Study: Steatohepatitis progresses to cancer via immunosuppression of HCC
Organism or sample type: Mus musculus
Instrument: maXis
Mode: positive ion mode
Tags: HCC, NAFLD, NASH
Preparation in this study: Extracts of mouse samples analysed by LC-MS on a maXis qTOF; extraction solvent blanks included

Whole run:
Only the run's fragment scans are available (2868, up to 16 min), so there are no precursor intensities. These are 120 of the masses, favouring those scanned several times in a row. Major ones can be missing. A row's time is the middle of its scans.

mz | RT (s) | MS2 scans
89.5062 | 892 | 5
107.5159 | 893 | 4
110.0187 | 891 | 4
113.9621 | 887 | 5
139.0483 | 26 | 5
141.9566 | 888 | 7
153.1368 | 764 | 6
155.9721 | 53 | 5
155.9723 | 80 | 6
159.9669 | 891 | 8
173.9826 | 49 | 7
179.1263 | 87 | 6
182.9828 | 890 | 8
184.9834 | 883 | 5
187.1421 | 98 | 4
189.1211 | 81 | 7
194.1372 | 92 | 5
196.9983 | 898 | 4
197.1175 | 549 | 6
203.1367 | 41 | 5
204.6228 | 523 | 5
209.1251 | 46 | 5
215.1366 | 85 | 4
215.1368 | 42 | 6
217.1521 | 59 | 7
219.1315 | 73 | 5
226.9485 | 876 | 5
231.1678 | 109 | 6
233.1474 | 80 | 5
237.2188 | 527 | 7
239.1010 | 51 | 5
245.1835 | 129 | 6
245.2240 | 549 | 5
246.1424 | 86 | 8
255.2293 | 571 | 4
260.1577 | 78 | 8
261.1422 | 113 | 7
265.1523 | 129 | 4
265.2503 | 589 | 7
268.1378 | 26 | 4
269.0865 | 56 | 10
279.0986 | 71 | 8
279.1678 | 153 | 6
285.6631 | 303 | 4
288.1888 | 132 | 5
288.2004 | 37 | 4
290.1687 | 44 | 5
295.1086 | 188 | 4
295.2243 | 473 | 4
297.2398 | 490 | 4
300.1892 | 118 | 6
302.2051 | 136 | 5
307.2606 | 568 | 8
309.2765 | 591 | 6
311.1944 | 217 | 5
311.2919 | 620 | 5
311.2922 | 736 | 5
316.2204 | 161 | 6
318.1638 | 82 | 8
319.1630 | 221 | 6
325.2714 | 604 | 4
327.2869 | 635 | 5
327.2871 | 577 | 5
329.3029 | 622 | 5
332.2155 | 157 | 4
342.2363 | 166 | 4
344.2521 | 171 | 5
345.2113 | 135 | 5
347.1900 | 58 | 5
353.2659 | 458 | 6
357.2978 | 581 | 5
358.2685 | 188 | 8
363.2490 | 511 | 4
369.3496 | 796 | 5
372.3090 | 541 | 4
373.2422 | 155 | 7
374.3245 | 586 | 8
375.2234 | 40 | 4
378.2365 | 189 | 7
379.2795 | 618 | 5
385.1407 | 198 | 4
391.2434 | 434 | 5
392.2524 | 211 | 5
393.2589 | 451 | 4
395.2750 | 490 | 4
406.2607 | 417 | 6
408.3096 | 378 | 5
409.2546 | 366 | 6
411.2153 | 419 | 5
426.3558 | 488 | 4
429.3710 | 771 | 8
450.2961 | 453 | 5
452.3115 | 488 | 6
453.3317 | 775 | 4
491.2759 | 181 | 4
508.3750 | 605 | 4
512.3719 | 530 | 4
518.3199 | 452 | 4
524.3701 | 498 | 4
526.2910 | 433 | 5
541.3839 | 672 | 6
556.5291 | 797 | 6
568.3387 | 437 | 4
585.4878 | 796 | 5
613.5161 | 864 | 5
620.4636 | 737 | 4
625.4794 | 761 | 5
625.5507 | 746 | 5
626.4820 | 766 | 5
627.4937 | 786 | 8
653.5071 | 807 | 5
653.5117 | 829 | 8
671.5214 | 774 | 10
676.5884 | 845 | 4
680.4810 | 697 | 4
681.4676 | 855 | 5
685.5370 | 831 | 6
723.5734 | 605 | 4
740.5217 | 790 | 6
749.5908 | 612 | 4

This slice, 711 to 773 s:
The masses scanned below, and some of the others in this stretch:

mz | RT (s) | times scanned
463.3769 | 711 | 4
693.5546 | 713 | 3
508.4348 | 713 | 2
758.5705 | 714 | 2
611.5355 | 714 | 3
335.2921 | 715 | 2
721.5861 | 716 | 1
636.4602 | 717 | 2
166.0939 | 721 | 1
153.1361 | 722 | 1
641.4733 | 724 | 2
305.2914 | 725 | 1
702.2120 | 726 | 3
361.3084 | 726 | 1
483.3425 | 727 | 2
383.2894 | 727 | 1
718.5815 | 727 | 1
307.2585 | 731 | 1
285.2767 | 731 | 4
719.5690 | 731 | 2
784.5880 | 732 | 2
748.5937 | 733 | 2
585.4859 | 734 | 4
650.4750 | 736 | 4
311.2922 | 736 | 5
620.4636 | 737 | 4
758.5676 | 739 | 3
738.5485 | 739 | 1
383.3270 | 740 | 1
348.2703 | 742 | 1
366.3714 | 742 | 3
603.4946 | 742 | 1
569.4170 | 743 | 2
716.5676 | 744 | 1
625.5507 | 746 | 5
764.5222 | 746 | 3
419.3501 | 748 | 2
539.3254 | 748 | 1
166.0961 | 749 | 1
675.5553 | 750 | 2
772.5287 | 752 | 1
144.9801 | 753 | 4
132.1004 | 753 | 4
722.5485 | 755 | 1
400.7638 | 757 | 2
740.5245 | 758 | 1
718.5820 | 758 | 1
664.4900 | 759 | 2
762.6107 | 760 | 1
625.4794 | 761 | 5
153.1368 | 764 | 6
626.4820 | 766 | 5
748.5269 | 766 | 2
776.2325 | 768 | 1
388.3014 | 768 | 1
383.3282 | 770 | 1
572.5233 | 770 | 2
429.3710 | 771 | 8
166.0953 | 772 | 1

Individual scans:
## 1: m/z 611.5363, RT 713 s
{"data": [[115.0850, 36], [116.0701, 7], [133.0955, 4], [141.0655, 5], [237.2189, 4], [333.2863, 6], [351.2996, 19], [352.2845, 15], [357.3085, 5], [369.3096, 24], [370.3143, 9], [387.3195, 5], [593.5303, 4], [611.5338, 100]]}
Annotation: Likely formula C36H70N2O5 ([M+H]+, ion C36H71N2O5+). Class: Carboxylic acids and derivatives.
Structure candidates for C36H70N2O5 [M+H]+, most likely first:
- CCCCCCCCCCCCCC(CC(=O)NC(CCCN)C(=O)O)OC(=O)CCCCCCCCCCCC(C)C (in silico), p=0.08
- CCCCCCCCCCCCCCC(=O)OC(CCCCCCCCCCCCC)CC(=O)NC(CCCN)C(=O)O (in silico), p=0.03
- CC(C)CCCCCCCCCCCC(=O)OC(CCCCCCCCCCC(C)C)CC(=O)NC(CCCN)C(=O)O (in silico), p=0.03
- something else, p=0.86
Fragment ions:
- 115.0850: C5H11N2O+
- 116.0701: C5H10NO2+
- 133.0955: C5H13N2O2+
- 141.0655: C6H9N2O2+
- 237.2189: C16H29O+
- 333.2863: C21H37N2O+
- 351.2996: C21H39N2O2+
- 352.2845: C21H38NO3+
- 357.3085: C20H41N2O3+
- 369.3096: C21H41N2O3+
- 387.3195: C21H43N2O4+
- 611.5338: C36H71N2O5+ (precursor)

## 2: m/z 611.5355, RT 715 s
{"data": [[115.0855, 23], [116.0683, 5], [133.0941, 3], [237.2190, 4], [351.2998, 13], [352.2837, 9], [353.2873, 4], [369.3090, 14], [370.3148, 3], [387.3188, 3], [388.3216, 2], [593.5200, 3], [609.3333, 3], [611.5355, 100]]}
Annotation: Likely formula C36H70N2O5 ([M+H]+, ion C36H71N2O5+). Class: Carboxylic acids and derivatives.
Structure candidates for C36H70N2O5 [M+H]+, most likely first:
- CCCCCCCCCCCCCC(CC(=O)NC(CCCN)C(=O)O)OC(=O)CCCCCCCCCCCC(C)C (in silico), p=0.08
- CCCCCCCCCCCCCCC(=O)OC(CCCCCCCCCCCCC)CC(=O)NC(CCCN)C(=O)O (in silico), p=0.03
- CC(C)CCCCCCCCCCCC(=O)OC(CCCCCCCCCCC(C)C)CC(=O)NC(CCCN)C(=O)O (in silico), p=0.03
- something else, p=0.86
Fragment ions:
- 115.0855: C5H11N2O+
- 116.0683: C5H10NO2+
- 237.2190: C16H29O+
- 351.2998: C21H39N2O2+
- 352.2837: C21H38NO3+
- 369.3090: C21H41N2O3+
- 387.3188: C21H43N2O4+
- 593.5200: C36H69N2O4+ loss of H2O
- 611.5355: C36H71N2O5+ (precursor)

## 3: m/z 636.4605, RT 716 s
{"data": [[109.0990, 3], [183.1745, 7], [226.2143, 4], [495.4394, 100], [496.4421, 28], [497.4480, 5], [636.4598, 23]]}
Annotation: C33H66NO8P, [M+H]+: PE 28:0 or an isomer (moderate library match). Belongs to phosphatidylethanolamine.
Fragment ions:
- 109.0990: C8H13+
- 495.4394: C31H59O4+
- 636.4598: C33H67NO8P+ (precursor)

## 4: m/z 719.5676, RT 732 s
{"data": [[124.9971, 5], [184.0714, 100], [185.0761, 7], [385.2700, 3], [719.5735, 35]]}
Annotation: Likely formula C39H79N2O7P ([M+H]+, ion C39H80N2O7P+).
Fragment ions:
- 184.0714: C5H15NO4P+

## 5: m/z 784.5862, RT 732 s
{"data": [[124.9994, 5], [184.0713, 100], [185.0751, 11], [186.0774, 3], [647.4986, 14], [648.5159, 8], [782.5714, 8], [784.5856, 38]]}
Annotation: Likely formula C44H82NO8P ([M+H]+, ion C44H83NO8P+). Class: Glycerophospholipids.
Fragment ions:
- 124.9994: C2H6O4P+
- 184.0713: C5H15NO4P+
- 784.5856: C44H83NO8P+ (precursor)

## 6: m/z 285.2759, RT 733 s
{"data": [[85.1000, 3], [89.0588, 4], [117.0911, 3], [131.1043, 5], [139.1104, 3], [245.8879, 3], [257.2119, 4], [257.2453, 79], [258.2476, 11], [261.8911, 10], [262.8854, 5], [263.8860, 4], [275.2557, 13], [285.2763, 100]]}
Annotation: Tentatively ethyl hexadecanoate, CCCCCCCCCCCCCCCC(=O)OCC or a related isomer (C18H36O2, [M+H]+).
Fragment ions:
- 85.1000: C6H13+
- 117.0911: C6H13O2+
- 131.1043: C7H15O2+
- 139.1104: C9H15O+
- 257.2453: C16H33O2+ loss of C2H4
- 285.2763: C18H37O2+ (precursor)

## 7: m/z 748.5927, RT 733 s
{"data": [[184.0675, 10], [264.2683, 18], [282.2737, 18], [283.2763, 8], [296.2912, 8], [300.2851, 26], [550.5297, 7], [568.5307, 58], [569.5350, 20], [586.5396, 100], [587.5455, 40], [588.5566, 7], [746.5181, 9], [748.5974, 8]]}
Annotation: Likely formula C41H81NO10 ([M+H]+, ion C41H82NO10+).
Fragment ions:
- 264.2683: C18H34N+
- 282.2737: C18H36NO+
- 296.2912: C19H38NO+
- 300.2851: C18H38NO2+
- 550.5297: C39H68N+
- 586.5396: C35H72NO5+

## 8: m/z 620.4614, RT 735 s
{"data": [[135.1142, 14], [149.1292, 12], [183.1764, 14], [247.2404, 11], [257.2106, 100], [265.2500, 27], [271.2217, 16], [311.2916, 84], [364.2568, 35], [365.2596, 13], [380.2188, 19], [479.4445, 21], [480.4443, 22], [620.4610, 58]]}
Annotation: Likely formula C33H66NO7P ([M+H]+, ion C33H67NO7P+). Class: Glycerophospholipids.
Fragment ions:
- 135.1142: C10H15+
- 247.2404: C18H31+
- 257.2106: C15H29O3+
- 265.2500: C18H33O+
- 271.2217: C16H31O3+
- 311.2916: C20H39O2+
- 364.2568: C18H39NO4P+
- 380.2188: C17H35NO6P+
- 479.4445: C31H59O3+
- 620.4610: C33H67NO7P+ (precursor)

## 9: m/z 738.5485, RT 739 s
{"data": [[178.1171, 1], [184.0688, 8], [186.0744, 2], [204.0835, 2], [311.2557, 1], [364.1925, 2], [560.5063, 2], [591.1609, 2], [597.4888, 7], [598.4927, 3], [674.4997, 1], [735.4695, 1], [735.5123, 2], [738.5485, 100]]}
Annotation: Ion formula probably C40H77NNaO9+. This ion alone may not settle the call.
Fragment ions:
- 178.1171: C9H17NNaO+
- 738.5485: C40H77NNaO9+ (precursor)

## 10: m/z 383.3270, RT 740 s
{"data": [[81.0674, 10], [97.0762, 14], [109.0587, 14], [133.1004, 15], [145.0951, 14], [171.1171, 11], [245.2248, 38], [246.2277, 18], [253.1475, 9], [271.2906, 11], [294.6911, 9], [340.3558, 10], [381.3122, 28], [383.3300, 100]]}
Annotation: Low-mass fragments fit 133.1004 C10H13+, 97.0762 C5H9N2+.

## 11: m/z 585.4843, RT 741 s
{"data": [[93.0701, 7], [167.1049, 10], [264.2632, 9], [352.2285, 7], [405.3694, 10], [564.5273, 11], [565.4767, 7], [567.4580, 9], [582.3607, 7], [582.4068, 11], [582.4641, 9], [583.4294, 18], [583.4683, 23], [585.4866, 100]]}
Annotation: Ion formula probably C38H65O4+. A better scan would help confirm this.

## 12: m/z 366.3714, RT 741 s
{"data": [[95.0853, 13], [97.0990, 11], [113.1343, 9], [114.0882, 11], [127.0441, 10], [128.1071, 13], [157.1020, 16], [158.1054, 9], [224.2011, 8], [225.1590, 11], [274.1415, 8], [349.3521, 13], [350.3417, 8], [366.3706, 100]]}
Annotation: Ion formula C24H48NO+; adduct and structure open. A better scan would help confirm this.

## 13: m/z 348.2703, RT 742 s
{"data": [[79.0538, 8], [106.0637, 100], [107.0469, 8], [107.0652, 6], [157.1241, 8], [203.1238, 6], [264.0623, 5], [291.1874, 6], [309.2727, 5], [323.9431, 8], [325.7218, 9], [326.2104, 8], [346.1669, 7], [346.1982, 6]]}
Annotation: Low-mass fragments fit 79.0538 C6H7+. Tentative formulas, best first: C18H38NO5+ 0.10.

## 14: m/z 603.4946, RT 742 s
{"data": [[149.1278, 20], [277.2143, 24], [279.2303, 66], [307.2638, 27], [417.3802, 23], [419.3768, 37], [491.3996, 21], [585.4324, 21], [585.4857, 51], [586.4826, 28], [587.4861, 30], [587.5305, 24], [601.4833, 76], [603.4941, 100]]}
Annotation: Ion formula probably C38H67O5+.

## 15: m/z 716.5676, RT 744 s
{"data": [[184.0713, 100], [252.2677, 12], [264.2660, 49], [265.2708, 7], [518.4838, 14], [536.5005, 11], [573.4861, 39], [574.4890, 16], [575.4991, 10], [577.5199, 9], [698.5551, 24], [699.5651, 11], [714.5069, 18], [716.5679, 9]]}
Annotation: Mass differences fit H2O to 698.5551, C6H12O6 to 536.5005.

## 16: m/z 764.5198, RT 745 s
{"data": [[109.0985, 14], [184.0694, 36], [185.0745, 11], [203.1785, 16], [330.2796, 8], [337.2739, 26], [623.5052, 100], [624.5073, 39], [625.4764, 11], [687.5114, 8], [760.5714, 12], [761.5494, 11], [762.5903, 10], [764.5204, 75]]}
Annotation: Ion formula C43H75NO8P+; adduct and structure open. Class: Glycerophospholipids.
Fragment ions:
- 109.0985: C8H13+
- 203.1785: C15H23+
- 764.5204: C43H75NO8P+ (precursor)

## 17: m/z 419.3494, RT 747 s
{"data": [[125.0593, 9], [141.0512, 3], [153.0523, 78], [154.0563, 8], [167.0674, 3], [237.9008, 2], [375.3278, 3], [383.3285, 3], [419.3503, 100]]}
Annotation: Likely formula C27H46O3 ([M+H]+, ion C27H47O3+).
Structure candidates for C27H46O3 [M+H]+, most likely first:
- CCCCCCCCCCCCCCCCCCCCC1=CC(=O)C=C(OC)C1=O (in silico), p=0.08
- COc1c(O)cc(O)cc1CCC(C)CCCC(C)CCCC(C)CCC=C(C)C, p=0.04
- something else, p=0.88
Fragment ions:
- 125.0593: C7H9O2+
- 153.0523: C8H9O3+
- 419.3503: C27H47O3+ (precursor)

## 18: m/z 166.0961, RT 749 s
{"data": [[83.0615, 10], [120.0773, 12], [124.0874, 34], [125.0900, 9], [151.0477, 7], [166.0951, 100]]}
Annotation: Ion formula C8H12N3O+; adduct and structure open. A better scan would help confirm this.

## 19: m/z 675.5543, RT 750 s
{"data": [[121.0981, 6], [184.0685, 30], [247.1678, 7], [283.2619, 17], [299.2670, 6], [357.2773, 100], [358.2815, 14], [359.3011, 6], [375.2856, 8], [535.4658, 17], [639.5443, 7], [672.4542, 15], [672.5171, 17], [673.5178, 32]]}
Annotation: Ion formula probably C42H75O6+.
Fragment ions:
- 247.1678: C16H23O2+
- 283.2619: C18H35O2+
- 357.2773: C24H37O2+
- 375.2856: C24H39O3+
- 535.4658: C34H63O4+

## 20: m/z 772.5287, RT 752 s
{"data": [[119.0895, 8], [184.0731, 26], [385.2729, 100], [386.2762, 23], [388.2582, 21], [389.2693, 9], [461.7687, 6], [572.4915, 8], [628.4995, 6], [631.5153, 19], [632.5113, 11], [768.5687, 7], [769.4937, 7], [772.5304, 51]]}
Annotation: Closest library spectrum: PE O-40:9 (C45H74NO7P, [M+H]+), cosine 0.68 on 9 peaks; too weak to name it.

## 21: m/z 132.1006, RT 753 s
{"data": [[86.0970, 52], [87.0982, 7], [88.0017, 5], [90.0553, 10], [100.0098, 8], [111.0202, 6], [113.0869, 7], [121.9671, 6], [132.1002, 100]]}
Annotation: Likely formula C6H13NO2 ([M+H]+, ion C6H14NO2+). Class: Carboxylic acids and derivatives. A better scan would help confirm this.
Structure candidates for C6H13NO2 [M+H]+, most likely first:
- Leucine, CC(C)CC(N)C(=O)O, p=0.26
- Isoleucine, CCC(C)C(N)C(=O)O, p=0.05
- something else, p=0.69
Fragment ions:
- 86.0970: C5H12N+ loss of CH2O2
- 90.0553: C3H8NO2+ loss of C3H6
- 132.1002: C6H14NO2+ (precursor)

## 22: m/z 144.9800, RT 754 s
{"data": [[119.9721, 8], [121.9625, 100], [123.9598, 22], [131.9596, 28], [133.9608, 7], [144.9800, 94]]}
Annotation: Reads as inorganic or metal-containing ion. A better scan would help confirm this.

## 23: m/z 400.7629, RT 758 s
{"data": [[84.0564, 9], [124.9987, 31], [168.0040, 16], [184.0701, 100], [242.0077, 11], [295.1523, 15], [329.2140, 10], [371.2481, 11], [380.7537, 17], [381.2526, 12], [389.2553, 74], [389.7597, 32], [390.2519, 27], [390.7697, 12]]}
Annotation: Mass differences fit HF to 380.7537.

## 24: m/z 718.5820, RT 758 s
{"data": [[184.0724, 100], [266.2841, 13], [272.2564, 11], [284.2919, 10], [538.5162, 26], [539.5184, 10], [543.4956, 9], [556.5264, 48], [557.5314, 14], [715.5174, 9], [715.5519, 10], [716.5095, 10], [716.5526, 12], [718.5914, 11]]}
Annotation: Mass differences fit C6H10O5 to 556.5264, C6H12O6 to 538.5162.

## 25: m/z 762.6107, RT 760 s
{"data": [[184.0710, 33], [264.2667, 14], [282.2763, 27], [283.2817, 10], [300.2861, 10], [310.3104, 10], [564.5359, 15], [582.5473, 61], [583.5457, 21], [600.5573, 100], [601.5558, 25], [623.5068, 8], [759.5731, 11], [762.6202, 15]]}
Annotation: Mass differences fit C6H10O5 to 600.5573, C6H12O6 to 582.5473.

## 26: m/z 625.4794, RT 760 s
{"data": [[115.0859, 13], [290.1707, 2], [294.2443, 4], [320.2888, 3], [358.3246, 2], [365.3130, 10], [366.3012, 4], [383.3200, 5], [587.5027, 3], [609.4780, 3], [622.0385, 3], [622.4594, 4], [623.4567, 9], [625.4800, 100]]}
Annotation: Ion formula probably C40H65O5+. A better scan would help confirm this.

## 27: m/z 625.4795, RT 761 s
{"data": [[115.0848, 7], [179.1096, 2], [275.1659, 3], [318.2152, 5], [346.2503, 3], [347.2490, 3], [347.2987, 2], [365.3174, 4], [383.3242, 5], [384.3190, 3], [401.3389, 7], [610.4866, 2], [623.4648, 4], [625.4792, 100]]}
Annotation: Ion formula probably C40H65O5+. A better scan would help confirm this.

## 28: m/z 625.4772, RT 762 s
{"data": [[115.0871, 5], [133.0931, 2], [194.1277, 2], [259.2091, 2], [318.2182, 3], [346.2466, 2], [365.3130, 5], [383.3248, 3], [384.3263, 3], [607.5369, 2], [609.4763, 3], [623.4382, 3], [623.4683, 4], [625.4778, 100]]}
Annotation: Ion formula probably C40H65O5+. A better scan would help confirm this.

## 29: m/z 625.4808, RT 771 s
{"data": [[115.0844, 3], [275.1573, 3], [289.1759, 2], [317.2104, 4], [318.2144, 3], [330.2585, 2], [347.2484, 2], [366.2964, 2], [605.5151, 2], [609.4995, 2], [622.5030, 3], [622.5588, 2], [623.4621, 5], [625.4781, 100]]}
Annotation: Ion formula probably C38H66NaO5+. This ion alone may not settle the call.

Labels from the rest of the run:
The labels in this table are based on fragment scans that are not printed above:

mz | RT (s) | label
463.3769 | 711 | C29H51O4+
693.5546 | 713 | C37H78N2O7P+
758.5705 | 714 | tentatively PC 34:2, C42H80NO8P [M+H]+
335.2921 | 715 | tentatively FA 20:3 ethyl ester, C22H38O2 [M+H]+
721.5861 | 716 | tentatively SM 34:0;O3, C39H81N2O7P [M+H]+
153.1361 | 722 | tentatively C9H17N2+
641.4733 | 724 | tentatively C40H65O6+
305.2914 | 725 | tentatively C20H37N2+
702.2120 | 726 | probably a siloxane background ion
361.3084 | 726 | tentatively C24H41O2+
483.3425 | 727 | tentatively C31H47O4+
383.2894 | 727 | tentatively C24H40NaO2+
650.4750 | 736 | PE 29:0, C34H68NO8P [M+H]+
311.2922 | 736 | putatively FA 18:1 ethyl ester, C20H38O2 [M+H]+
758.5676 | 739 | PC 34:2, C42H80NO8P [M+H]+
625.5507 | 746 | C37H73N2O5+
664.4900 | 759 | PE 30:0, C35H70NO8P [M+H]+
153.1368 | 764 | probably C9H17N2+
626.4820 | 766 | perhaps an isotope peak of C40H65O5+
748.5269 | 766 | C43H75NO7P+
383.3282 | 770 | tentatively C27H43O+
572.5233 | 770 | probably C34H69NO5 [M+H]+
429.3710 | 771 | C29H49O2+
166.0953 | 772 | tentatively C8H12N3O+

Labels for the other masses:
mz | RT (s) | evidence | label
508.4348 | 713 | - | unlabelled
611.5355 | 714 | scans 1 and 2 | probably C36H70N2O5 [M+H]+
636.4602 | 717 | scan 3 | tentatively PE 28:0 or an isomer, C33H66NO8P [M+H]+
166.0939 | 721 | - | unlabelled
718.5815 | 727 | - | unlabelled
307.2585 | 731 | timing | probably [M+Na]+ of the molecule that gives 285.2767 (tentatively ethyl hexadecanoate or an isomer)
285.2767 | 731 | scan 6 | tentatively ethyl hexadecanoate or an isomer, C18H36O2 [M+H]+
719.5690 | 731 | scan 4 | probably C39H79N2O7P [M+H]+
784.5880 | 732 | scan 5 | probably C44H82NO8P [M+H]+
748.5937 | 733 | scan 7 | probably C41H81NO10 [M+H]+
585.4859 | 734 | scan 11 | tentatively C38H65O4+
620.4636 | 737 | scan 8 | probably C33H66NO7P [M+H]+
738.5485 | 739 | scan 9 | tentatively C40H77NNaO9+
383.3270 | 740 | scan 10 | unlabelled
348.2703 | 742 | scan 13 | unlabelled
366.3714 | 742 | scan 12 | probably C24H48NO+
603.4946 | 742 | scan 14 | tentatively C38H67O5+
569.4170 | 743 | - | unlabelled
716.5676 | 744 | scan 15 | unlabelled
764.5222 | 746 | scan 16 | C43H75NO8P+
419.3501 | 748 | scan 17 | probably C27H46O3 [M+H]+
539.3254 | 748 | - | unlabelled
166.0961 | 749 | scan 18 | probably C8H12N3O+
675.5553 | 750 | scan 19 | tentatively C42H75O6+
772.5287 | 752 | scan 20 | unlabelled
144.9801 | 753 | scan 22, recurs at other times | probably an inorganic or metal-containing ion (perhaps background, or a peak's tail)
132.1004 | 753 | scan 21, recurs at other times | probably C6H13NO2 [M+H]+ (perhaps background, or a peak's tail)
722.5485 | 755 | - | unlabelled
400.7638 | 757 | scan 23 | unlabelled
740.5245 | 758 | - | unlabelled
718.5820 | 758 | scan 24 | unlabelled
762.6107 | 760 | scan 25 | unlabelled
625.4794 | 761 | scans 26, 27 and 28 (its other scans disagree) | tentatively C40H65O5+
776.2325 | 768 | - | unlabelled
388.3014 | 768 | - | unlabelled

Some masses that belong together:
- At 731 s, 2 masses probably come from one molecule, tentatively ethyl hexadecanoate or an isomer (C18H36O2): 285.2767 [M+H]+ and 307.2585 [M+Na]+.